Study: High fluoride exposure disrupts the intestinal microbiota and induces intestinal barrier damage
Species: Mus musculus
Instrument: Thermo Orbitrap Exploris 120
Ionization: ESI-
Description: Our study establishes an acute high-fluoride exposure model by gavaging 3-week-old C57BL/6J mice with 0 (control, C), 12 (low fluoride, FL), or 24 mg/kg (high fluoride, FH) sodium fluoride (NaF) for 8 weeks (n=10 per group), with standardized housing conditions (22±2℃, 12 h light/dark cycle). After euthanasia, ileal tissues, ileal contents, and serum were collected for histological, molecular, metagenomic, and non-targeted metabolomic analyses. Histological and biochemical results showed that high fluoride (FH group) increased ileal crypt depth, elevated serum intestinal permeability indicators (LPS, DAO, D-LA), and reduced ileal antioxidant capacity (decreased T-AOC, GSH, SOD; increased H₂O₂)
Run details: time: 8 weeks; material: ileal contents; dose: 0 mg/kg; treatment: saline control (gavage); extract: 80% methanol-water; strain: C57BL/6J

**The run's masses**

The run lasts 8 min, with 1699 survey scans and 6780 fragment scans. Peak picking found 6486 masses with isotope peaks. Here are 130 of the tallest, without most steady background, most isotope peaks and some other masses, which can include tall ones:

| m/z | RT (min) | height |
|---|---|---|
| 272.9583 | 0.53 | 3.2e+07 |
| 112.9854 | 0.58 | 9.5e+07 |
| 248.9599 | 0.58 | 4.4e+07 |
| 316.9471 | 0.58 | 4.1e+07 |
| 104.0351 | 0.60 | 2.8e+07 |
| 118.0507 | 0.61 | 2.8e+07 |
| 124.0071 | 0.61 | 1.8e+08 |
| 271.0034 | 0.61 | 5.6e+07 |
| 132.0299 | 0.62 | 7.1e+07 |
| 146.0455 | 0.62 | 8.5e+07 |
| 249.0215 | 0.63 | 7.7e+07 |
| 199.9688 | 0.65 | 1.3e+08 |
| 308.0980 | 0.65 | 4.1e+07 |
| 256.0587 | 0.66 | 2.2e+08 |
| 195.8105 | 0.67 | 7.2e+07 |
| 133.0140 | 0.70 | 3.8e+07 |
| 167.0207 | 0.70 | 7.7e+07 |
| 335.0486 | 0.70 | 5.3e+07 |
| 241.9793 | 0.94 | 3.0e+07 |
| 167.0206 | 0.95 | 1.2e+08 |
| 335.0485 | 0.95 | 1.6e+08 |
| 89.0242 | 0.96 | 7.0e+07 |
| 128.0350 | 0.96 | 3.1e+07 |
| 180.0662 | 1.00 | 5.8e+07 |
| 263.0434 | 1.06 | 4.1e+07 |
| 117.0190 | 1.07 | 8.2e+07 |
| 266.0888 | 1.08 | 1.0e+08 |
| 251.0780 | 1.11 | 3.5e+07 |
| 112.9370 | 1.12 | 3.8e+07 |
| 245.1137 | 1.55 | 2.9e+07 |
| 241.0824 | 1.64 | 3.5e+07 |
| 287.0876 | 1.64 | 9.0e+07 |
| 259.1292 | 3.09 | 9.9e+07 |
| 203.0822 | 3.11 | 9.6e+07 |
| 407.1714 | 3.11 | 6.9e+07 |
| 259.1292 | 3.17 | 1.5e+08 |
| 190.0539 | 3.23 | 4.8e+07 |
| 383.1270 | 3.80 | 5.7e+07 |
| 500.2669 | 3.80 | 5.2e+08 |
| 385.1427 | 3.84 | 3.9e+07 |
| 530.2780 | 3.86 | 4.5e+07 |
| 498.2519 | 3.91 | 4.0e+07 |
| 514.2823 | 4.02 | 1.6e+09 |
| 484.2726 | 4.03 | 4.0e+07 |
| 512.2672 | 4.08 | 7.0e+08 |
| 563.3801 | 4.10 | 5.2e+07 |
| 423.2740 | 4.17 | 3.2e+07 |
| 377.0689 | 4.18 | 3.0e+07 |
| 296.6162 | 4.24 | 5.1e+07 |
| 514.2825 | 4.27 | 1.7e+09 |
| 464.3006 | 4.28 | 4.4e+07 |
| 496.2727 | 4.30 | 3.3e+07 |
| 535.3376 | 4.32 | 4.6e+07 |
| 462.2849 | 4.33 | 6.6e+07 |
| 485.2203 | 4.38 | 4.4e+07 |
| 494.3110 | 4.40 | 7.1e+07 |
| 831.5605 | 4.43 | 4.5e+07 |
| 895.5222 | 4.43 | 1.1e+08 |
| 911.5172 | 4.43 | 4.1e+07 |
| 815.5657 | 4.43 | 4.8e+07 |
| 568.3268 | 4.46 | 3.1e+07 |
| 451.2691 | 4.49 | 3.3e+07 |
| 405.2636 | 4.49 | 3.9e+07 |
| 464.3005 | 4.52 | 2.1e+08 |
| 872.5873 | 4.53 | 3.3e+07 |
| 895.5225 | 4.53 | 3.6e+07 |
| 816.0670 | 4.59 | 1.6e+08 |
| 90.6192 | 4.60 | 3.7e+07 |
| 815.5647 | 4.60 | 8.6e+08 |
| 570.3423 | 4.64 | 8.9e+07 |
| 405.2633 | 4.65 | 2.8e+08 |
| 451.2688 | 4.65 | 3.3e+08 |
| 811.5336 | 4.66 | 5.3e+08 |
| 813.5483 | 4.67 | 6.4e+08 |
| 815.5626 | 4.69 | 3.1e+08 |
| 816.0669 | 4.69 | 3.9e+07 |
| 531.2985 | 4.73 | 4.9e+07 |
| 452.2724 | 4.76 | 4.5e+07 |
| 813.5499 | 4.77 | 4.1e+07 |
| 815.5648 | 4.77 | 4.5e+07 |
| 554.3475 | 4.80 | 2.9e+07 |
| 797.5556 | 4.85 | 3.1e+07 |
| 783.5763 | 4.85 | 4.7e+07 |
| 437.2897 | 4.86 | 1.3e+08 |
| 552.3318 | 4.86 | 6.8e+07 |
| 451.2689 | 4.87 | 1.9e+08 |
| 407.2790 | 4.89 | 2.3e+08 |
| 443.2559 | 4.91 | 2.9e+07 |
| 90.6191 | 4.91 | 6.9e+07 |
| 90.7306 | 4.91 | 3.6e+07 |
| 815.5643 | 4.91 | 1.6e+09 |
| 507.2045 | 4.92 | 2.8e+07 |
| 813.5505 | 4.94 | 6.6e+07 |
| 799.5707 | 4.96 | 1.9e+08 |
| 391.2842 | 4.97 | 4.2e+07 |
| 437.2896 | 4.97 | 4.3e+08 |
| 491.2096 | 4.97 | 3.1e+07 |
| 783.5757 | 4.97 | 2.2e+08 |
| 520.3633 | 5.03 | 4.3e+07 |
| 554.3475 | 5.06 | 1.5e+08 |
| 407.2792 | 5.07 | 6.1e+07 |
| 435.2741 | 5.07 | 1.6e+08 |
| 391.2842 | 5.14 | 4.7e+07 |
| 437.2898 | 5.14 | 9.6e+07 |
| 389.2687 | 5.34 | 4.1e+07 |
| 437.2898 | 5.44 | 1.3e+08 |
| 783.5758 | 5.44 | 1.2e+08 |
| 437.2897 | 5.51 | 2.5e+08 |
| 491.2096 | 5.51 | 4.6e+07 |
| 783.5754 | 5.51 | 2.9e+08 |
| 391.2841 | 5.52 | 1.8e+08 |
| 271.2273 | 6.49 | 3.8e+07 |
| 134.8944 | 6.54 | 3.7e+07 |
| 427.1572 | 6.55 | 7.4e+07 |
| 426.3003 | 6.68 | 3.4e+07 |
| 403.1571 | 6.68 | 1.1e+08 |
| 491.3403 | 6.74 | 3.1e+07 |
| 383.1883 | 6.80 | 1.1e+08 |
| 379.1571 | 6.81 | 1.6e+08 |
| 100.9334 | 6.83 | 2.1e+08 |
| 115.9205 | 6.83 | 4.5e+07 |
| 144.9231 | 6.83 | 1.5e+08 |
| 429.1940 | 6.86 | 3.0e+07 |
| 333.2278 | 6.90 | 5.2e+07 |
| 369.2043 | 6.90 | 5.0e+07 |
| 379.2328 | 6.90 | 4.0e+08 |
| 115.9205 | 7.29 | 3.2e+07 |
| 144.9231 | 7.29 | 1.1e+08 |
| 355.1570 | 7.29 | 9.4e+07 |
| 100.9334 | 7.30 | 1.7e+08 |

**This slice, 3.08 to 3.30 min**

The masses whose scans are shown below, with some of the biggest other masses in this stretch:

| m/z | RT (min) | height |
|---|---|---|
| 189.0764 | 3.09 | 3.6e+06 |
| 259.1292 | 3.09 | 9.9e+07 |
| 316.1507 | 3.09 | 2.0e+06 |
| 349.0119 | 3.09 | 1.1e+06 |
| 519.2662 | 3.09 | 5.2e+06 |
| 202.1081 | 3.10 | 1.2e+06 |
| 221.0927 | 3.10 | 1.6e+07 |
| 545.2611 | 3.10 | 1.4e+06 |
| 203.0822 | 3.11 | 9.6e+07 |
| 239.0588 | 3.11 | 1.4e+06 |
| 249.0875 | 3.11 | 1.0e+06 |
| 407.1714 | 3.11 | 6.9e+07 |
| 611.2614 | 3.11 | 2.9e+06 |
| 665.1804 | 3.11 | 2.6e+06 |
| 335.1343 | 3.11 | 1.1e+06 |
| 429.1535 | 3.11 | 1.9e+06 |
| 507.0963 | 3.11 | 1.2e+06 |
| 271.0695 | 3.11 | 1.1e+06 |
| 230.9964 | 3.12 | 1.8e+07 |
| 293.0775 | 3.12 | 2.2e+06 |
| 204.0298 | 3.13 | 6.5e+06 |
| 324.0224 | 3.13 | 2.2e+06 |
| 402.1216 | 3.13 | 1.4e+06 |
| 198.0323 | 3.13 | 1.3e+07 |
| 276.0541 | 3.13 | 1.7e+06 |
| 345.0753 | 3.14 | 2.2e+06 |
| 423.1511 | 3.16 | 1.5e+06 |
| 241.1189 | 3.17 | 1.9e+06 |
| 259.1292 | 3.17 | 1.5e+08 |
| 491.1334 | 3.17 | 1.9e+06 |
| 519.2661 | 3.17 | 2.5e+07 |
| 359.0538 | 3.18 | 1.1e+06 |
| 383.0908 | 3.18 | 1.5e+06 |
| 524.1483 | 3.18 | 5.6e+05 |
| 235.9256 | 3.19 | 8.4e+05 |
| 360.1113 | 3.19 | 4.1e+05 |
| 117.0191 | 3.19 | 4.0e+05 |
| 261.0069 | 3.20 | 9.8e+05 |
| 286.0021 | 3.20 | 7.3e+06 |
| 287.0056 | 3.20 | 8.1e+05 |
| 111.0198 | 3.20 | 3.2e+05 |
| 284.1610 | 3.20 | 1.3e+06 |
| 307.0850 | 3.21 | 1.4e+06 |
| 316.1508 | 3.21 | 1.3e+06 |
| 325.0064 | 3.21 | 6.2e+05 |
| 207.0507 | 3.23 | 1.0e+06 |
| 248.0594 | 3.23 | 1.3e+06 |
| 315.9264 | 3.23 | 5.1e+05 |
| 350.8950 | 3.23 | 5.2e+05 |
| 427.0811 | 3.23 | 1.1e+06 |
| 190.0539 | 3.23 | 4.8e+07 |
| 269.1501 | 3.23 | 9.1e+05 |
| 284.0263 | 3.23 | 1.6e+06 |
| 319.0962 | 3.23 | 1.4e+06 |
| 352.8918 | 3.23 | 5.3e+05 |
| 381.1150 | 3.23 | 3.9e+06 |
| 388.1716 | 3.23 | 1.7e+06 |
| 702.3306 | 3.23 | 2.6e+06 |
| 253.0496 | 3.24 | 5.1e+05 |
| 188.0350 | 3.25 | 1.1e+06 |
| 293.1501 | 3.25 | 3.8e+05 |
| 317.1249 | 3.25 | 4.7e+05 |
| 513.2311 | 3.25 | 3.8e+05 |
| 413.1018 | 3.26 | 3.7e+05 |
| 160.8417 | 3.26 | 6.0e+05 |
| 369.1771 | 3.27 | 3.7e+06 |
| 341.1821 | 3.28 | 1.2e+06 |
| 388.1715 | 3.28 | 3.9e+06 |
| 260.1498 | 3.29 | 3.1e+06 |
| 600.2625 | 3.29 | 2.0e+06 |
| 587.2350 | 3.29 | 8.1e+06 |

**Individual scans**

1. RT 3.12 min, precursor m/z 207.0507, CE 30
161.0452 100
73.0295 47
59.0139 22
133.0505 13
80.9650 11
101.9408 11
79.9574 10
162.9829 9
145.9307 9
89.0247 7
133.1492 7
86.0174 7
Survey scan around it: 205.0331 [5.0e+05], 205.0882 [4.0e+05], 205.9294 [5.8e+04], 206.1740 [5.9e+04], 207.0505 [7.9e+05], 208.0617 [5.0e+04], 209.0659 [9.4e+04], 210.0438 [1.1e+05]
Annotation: Ion formula C7H11O7-; adduct and structure open.
Peak formulas, by exact mass: 161.0452: C6H9O5- (CH2O2 lost) | 133.0505: C5H9O4- (C2H2O3 lost) | 89.0247: C3H5O3- (C4H6O4 lost) | 73.0295: C3H5O2- (C4H6O5 lost) | 59.0139: C2H3O2- (C5H8O5 lost)

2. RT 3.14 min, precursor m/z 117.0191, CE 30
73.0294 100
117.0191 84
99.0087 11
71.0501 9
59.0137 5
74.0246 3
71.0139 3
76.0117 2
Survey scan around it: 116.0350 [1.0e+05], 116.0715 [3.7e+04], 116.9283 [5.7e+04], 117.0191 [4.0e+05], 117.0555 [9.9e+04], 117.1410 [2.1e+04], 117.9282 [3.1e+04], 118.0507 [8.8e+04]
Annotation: Ion formula C4H5O4-; adduct and structure open.
Peak formulas, by exact mass: 117.0191: precursor | 99.0087: C4H3O3- (H2O lost) | 73.0294: C3H5O2- (CO2 lost) | 59.0137: C2H3O2- (C2H2O2 lost)

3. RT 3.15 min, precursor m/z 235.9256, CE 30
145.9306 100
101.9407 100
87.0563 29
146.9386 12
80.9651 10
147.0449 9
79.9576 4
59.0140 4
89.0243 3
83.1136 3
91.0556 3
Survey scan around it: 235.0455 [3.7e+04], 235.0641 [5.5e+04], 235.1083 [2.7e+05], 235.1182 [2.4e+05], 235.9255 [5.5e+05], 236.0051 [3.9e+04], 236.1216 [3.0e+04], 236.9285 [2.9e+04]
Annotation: Likely inorganic or metal-containing ion.

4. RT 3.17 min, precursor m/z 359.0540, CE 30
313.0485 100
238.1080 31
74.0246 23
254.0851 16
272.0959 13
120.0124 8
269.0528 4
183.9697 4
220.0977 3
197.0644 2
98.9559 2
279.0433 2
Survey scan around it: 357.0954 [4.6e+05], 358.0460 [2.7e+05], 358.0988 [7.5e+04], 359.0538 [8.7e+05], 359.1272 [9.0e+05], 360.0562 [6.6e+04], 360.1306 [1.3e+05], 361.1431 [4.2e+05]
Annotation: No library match. No formula scored well. Mass differences fit CH2O2 to 313.0485. The spectrum may be mixed.

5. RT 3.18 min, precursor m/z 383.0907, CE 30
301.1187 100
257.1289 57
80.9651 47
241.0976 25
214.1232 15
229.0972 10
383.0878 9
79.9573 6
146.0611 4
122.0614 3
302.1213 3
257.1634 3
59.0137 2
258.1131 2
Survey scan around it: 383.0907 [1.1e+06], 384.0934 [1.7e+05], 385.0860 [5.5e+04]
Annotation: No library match. Tentative formulas, best first: C16H19N2O7S-, score 0.86. Top candidate: [M-H]- of C16H20N2O7S. Assuming C16H19N2O7S-: assigned product ions: 301.1187 C16H17N2O4-, 257.1289 C15H17N2O2-, 241.0976 C14H13N2O2-, 229.0972 C13H13N2O2-, 214.1232 C14H16NO-, 80.9651 HO3S-.

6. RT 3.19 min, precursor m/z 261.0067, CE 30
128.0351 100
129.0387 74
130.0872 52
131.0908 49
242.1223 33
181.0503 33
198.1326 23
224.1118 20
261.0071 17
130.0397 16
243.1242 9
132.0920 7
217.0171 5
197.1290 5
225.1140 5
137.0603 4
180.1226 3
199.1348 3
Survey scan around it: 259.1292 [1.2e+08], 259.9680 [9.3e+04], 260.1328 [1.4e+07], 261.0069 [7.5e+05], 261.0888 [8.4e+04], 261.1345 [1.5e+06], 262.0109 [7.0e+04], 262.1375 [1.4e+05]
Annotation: Ion formula C9H9O7S-; adduct and structure open. Some main peaks are unassigned, so the spectrum may be mixed. The spectrum may be mixed.

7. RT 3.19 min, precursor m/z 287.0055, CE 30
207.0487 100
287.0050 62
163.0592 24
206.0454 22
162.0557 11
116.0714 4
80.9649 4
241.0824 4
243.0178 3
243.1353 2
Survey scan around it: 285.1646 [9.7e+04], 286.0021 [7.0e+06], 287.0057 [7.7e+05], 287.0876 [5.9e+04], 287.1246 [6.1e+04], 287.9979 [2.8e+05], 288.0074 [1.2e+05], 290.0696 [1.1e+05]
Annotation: Ion formula C10H8NO7S-; adduct and structure open. The selected precursor is its M+1 isotope peak.

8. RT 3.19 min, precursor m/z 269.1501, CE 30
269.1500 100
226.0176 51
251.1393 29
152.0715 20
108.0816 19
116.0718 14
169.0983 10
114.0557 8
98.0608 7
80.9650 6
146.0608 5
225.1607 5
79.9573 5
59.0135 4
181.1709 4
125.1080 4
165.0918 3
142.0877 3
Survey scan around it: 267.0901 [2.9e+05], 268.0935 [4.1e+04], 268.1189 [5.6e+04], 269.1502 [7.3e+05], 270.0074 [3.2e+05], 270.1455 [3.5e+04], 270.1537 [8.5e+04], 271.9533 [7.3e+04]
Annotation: Likely formula C13H22N2O4 ([M-H]-, ion C13H21N2O4-).
Peak formulas, by exact mass: 269.1500: precursor | 251.1393: C13H19N2O3- (H2O lost) | 225.1607: C12H21N2O2- (CO2 lost) | 181.1709: C11H21N2- (C2O4 lost) | 169.0983: C8H13N2O2- (C5H8O2 lost) | 165.0918: C10H13O2- (C3H8N2O2 lost) | 152.0715: C8H10NO2- (C5H11NO2 lost) | 146.0608: C9H8NO- | 142.0877: C7H12NO2- (C6H9NO2 lost) | 125.1080: C7H13N2- (C6H8O4 lost) | 116.0718: C5H10NO2- (C8H11NO2 lost) | 114.0557: C5H8NO2- (C8H13NO2 lost) | 108.0816: C7H10N- (C6H11NO4 lost) | 98.0608: C5H8NO- (C8H13NO3 lost) | 59.0135: C2H3O2-
Possible structures for C13H22N2O4 [M-H]- (probability): 0.12 O=C(O)CCCCN=CCC=NCCCCC(=O)O (in silico) | 0.03 CC(CCC(=O)O)N=CC=CNC(C)CCC(=O)O (in silico) | 0.85 none of these

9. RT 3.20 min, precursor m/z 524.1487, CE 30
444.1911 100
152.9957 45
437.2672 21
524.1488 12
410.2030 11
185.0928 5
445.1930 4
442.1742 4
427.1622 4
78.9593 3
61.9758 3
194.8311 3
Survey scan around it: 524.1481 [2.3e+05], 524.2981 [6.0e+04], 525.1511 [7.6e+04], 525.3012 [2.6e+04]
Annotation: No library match. Tentative formulas, best first: C27H27FN3O3S2-, score 0.31. Mass differences fit SO3 to 444.1911.

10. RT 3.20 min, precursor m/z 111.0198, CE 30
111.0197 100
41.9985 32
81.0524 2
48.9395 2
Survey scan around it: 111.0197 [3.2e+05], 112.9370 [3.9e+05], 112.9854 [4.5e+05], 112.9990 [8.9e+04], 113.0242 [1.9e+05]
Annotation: Likely formula C4H4N2O2 ([M-H]-, ion C4H3N2O2-).
Peak formulas, by exact mass: 111.0197: precursor | 41.9985: CNO- (C3H3NO lost)
Possible structures for C4H4N2O2 [M-H]- (probability): 0.41 Uracil, O=c1cc[nH]c(=O)[nH]1 | 0.59 none of these

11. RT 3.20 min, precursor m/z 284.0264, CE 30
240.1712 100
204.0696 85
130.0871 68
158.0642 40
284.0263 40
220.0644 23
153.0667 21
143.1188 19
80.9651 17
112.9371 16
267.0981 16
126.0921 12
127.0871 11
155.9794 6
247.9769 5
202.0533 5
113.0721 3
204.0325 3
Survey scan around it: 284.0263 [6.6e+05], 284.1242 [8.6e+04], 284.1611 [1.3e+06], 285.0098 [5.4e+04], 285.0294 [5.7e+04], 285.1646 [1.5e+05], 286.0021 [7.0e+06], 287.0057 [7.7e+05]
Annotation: Best ion formula, uncertain: C8H14NO6S2-. The spectrum may be mixed.
Peak formulas, by exact mass: 284.0263: precursor | 220.0644: C8H14NO4S- (O2S lost) | 204.0696: C8H14NO3S- (SO3 lost) | 202.0533: C8H12NO3S- (H2O3S lost) | 158.0642: C7H12NOS- (CH2O5S lost) | 155.9794: C2H6NO3S2- (C6H8O3 lost) | 130.0871: C6H12NO2- (C2H2O4S2 lost) | 126.0921: C7H12NO- (CH2O5S2 lost) | 112.9371: HO3S2- (C8H13NO3 lost) | 80.9651: HO3S-

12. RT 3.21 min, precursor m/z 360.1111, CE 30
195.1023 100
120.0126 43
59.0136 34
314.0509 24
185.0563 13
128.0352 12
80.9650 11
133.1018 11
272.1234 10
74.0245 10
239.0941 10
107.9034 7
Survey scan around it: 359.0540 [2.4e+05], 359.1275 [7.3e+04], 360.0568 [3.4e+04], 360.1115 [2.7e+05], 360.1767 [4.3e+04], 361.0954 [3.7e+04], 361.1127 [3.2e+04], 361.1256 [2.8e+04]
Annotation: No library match. Tentative formulas, best first: C15H22NO7S-, score 0.25.

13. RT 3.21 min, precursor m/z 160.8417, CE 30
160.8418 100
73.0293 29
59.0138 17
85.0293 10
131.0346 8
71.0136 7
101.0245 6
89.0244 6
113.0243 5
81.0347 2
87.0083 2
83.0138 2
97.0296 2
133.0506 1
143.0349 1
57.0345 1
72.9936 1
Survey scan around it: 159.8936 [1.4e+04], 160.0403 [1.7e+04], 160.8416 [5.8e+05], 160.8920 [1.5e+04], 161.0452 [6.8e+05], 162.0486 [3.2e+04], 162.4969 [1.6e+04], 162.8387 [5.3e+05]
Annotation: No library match. No formula scored well. The spectrum may be mixed.

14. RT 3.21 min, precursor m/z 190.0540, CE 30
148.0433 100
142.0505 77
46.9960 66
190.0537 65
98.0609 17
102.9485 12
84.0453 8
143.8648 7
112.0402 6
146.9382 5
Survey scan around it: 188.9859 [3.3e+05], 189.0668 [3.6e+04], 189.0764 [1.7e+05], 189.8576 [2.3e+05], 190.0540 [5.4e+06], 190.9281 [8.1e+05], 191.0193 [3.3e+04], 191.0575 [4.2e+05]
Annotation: Putatively N-acetyl-dl-methionine (C7H13NO3S, [M-H]-): CSCCC(NC(C)=O)C(=O)O Stereochemistry is not determined.
Peak formulas, by exact mass: 190.0537: precursor | 148.0433: C5H10NO2S- (C2H2O lost) | 142.0505: C6H8NO3- (CH4S lost) | 112.0402: C5H6NO2- (C2H6OS lost) | 98.0609: C5H8NO- (C2H4O2S lost) | 84.0453: C4H6NO- (C3H6O2S lost) | 46.9960: CH3S- (C6H9NO3 lost)

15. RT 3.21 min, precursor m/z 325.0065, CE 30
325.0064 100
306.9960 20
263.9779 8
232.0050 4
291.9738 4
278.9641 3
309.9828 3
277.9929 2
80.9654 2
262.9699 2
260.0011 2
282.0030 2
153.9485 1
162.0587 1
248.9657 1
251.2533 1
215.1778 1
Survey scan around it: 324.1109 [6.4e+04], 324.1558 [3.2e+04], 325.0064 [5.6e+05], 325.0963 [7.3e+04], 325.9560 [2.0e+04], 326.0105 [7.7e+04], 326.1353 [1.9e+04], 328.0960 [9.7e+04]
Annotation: [M-H]- of C11H10N4O4S2; best candidate, uncertain: Hirudonucleodisulfide b, CSc1c(C(O)CO)sc2nc3[nH]c(=O)[nH]c(=O)c3nc12.
Peak formulas, by exact mass: 325.0064: precursor | 309.9828: C10H6N4O4S2-• | 306.9960: C11H7N4O3S2- (H2O lost) | 277.9929: C10H6N4O2S2-• | 80.9654: HO3S-
Possible structures for C11H10N4O4S2 [M-H]- (probability): 0.62 Hirudonucleodisulfide b, CSc1c(C(O)CO)sc2nc3[nH]c(=O)[nH]c(=O)c3nc12 | 0.38 none of these

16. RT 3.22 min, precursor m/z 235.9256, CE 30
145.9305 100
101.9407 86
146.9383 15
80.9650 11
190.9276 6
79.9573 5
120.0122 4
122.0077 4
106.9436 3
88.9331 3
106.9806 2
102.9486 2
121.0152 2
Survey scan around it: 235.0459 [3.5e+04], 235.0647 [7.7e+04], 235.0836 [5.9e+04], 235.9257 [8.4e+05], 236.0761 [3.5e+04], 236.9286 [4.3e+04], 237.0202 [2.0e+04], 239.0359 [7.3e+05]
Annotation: Likely inorganic or metal-containing ion.

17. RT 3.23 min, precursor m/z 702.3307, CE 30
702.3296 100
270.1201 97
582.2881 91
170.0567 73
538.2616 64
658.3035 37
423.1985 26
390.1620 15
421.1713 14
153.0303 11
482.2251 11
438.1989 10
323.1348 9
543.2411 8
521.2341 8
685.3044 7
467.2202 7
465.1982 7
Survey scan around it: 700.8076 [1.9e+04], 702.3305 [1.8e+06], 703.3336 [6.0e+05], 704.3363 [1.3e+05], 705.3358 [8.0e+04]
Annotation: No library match. No formula scored well.

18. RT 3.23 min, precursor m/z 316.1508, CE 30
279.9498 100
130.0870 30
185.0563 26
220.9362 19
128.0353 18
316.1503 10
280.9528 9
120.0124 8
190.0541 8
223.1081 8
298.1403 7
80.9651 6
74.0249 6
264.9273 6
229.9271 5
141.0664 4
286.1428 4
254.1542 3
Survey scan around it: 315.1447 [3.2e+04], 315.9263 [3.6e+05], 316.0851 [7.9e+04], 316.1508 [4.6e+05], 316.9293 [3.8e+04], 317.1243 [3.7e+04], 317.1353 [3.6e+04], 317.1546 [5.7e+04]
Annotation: Ion formula C13H22N3O6-; adduct and structure open. A better scan would help confirm this. Some main peaks are unassigned, so the spectrum may be mixed. The spectrum may be mixed.

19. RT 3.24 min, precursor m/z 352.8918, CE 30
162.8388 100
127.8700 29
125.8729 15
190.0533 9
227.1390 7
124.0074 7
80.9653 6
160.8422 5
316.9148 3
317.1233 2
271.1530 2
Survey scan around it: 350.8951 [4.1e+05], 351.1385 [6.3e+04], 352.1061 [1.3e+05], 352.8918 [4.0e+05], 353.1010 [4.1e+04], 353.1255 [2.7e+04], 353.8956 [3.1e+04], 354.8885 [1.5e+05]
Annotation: Likely inorganic or metal-containing ion.

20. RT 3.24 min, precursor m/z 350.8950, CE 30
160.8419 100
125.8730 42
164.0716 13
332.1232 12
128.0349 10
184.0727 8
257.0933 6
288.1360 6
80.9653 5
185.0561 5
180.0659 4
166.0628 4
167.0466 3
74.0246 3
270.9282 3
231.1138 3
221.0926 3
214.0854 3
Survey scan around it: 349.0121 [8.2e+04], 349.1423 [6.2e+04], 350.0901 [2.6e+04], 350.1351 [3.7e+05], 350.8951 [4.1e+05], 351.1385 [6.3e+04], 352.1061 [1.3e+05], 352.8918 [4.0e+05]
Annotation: Likely inorganic or metal-containing ion. The spectrum may be mixed.

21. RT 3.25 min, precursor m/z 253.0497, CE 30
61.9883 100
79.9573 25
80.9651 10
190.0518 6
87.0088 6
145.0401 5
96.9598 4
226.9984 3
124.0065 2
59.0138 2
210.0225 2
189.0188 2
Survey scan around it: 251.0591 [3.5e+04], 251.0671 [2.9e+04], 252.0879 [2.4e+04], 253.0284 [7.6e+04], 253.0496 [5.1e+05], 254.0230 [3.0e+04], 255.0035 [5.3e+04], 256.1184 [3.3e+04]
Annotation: Comes out with scan 14, and together they fit one molecule, C7H13NO3S, as [M-H]- there and [M+NO3]- here. The ion is then C7H13N2O6S-.
Peak formulas, by exact mass: 87.0088: C3H3O3- (C4H10N2O3S lost) | 80.9651: HO3S- (C7H12N2O3 lost)

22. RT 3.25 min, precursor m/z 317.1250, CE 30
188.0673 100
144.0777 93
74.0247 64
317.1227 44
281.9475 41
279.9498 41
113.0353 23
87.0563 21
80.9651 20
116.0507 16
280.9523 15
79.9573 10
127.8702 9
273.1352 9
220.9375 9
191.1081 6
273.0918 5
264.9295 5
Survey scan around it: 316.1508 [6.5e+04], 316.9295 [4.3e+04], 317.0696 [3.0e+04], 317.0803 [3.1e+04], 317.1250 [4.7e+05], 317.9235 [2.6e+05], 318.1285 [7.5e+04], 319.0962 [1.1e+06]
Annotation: Tentatively NCC(=O)NC(Cc1c[nH]c2ccccc12)C(=O)NCC(=O)O or a related isomer (C15H18N4O4, [M-H]-). Class: Carboxylic acids and derivatives.
Peak formulas, by exact mass: 317.1227: precursor | 273.1352: C14H17N4O2- (CO2 lost) | 191.1081: C12H15O2- (C3H2N4O2 lost) | 188.0673: C6H10N3O4- (C9H7N lost) | 144.0777: C5H10N3O2- (C10H7NO2 lost) | 116.0507: C8H6N- | 113.0353: C4H5N2O2- | 87.0563: C3H7N2O- | 74.0247: C2H4NO2-

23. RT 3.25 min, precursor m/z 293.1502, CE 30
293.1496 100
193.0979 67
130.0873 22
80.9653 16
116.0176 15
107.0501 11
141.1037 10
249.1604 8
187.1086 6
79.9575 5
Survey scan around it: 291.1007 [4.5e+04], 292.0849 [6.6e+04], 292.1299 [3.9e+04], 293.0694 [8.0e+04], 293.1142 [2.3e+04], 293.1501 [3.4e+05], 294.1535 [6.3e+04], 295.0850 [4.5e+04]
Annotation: Likely formula C15H22N2O4 ([M-H]-, ion C15H21N2O4-). Class: Carboxylic acids and derivatives.
Peak formulas, by exact mass: 293.1496: precursor | 249.1604: C14H21N2O2- (CO2 lost) | 193.0979: C10H13N2O2- (C5H8O2 lost) | 187.1086: C8H15N2O3- (C7H6O lost) | 141.1037: C7H13N2O- (C8H8O3 lost) | 130.0873: C6H12NO2- (C9H9NO2 lost) | 107.0501: C7H7O- (C8H14N2O3 lost)
Possible structures for C15H22N2O4 [M-H]- (probability): 0.12 H-Tyr-Ile-OH, CCC(C)C(NC(=O)C(N)Cc1ccc(O)cc1)C(=O)O | 0.11 H-Tyr-Leu-OH, CC(C)CC(NC(=O)C(N)Cc1ccc(O)cc1)C(=O)O | 0.04 CC(C)(C)N(CC(=O)O)C(=O)C(N)Cc1ccc(O)cc1 | 0.73 none of these

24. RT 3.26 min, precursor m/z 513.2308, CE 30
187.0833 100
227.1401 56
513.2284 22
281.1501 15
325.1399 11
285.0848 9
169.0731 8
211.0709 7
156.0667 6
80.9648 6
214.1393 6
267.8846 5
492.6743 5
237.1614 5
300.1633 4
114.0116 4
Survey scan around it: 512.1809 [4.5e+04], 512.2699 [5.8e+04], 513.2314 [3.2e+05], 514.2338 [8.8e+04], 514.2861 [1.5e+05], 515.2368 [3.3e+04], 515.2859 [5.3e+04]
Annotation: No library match. No formula scored well.

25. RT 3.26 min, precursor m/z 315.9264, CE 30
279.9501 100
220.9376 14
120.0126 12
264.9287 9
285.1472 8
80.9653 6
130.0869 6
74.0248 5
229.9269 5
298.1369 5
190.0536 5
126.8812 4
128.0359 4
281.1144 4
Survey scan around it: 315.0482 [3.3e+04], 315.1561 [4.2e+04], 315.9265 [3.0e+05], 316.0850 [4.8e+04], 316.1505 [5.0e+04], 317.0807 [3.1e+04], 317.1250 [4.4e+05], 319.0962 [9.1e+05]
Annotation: Likely inorganic or metal-containing ion.

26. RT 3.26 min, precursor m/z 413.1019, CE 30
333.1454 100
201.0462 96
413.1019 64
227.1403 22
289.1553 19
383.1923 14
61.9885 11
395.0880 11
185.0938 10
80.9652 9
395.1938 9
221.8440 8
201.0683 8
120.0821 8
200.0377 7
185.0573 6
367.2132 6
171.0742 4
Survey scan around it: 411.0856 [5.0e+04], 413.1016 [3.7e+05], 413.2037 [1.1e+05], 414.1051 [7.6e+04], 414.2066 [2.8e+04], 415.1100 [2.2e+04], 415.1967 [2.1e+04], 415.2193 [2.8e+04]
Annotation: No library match. Tentative formulas, best first: C17H21N2O8S-, score 0.35. Mass differences fit SO3 to 333.1454.

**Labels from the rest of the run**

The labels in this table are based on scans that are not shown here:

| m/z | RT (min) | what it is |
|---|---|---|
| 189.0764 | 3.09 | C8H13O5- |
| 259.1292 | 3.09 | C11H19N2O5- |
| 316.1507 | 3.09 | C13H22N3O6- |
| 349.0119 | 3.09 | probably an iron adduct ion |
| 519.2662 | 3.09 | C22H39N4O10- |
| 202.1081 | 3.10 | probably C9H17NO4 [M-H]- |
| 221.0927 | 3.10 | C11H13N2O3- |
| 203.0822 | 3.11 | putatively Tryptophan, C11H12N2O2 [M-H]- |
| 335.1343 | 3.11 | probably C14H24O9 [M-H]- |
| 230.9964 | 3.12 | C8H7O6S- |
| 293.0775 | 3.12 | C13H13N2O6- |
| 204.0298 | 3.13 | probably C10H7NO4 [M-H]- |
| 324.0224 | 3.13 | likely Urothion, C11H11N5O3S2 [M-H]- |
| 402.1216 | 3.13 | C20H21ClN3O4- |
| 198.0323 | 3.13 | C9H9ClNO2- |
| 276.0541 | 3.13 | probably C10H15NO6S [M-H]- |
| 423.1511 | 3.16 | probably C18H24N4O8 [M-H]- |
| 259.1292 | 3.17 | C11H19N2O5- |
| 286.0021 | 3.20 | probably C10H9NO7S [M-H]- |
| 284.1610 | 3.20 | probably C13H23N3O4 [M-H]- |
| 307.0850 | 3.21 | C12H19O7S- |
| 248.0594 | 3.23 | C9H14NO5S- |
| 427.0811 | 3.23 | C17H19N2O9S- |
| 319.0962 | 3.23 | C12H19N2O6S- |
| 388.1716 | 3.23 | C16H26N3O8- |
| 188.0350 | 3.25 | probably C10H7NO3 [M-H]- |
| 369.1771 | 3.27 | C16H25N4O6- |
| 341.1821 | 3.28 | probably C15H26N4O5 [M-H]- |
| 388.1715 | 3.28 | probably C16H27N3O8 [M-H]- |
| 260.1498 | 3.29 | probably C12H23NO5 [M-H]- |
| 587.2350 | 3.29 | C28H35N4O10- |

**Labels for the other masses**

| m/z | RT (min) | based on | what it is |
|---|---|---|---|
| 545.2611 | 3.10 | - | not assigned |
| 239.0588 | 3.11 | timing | probably [M+Cl]- of the molecule that gives 203.0822 (putatively Tryptophan) |
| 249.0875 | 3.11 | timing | probably [M+HCOO]- of the molecule that gives 203.0822 (putatively Tryptophan) |
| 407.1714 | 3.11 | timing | probably [2M-H]- of the molecule that gives 203.0822 (putatively Tryptophan) |
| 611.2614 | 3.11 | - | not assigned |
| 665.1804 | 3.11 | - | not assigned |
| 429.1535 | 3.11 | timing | probably [2M+Na-2H]- of the molecule that gives 203.0822 (putatively Tryptophan) |
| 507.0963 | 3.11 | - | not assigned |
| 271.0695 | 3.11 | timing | probably [M-H+HCOONa]- of the molecule that gives 203.0822 (putatively Tryptophan) |
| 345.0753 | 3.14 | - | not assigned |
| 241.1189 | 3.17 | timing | probably [M-H-H2O]- of the molecule that gives 259.1292 (C11H20N2O5) |
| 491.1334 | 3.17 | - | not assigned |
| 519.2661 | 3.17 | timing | probably [2M-H]- of the molecule that gives 259.1292 (C11H20N2O5) |
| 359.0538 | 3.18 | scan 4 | not assigned |
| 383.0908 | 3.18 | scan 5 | not assigned |
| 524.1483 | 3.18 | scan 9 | not assigned |
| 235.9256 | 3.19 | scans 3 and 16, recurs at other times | probably an inorganic or metal-containing ion (perhaps background, or a peak's tail) |
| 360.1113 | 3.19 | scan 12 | not assigned |
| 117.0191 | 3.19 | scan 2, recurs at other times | C4H5O4- (perhaps background, or a peak's tail) |
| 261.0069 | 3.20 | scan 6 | probably C9H9O7S- (the spectrum may be mixed) |
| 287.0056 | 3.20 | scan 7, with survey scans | probably an isotope peak of 286.0021 |
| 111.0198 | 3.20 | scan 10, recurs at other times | probably C4H4N2O2 [M-H]- (perhaps background, or a peak's tail) |
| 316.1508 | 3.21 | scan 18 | probably C13H22N3O6- (the spectrum may be mixed) |
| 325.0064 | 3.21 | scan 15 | tentatively Hirudonucleodisulfide b, C11H10N4O4S2 [M-H]- |
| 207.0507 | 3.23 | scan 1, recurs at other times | C7H11O7- (perhaps background, or a peak's tail) |
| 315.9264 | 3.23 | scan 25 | probably an inorganic or metal-containing ion |
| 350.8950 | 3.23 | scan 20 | probably an inorganic or metal-containing ion |
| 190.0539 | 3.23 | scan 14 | putatively N-acetyl-dl-methionine, C7H13NO3S [M-H]- |
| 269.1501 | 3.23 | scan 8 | probably C13H22N2O4 [M-H]- |
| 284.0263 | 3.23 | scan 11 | tentatively C8H14NO6S2- (the spectrum may be mixed) |
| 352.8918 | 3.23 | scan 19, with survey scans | probably an isotope peak of 350.8950 |
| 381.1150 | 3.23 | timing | probably [2M-H]- of the molecule that gives 190.0539 (putatively N-acetyl-dl-methionine) |
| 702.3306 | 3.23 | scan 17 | not assigned |
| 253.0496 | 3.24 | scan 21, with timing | probably [M+NO3]- of the molecule that gives 190.0539 (putatively N-acetyl-dl-methionine) |
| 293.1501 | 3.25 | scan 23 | probably C15H22N2O4 [M-H]- |
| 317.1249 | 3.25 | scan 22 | tentatively NCC(=O)NC(Cc1c[nH]c2ccccc12)C(=O)NCC(=O)O or an isomer, C15H18N4O4 [M-H]- |
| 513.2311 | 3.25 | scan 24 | not assigned |
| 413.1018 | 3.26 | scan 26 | not assigned |
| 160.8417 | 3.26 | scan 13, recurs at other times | not assigned (perhaps background, or a peak's tail) |
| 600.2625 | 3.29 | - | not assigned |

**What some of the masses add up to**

- At 3.11 min, 6 masses probably come from one molecule, putatively Tryptophan (C11H12N2O2): 203.0822 [M-H]-, 249.0875 [M+HCOO]-, 239.0588 [M+Cl]-, 271.0695 [M-H+HCOONa]-, 407.1714 [2M-H]- and 429.1535 [2M+Na-2H]-.
- At 3.17 min, 3 masses probably come from one molecule, C11H20N2O5: 259.1292 [M-H]-, 241.1189 [M-H-H2O]- and 519.2661 [2M-H]-.
- At 3.23 min, 3 masses probably come from one molecule, putatively N-acetyl-dl-methionine (C7H13NO3S): 190.0539 [M-H]-, 253.0496 [M+NO3]- and 381.1150 [2M-H]-.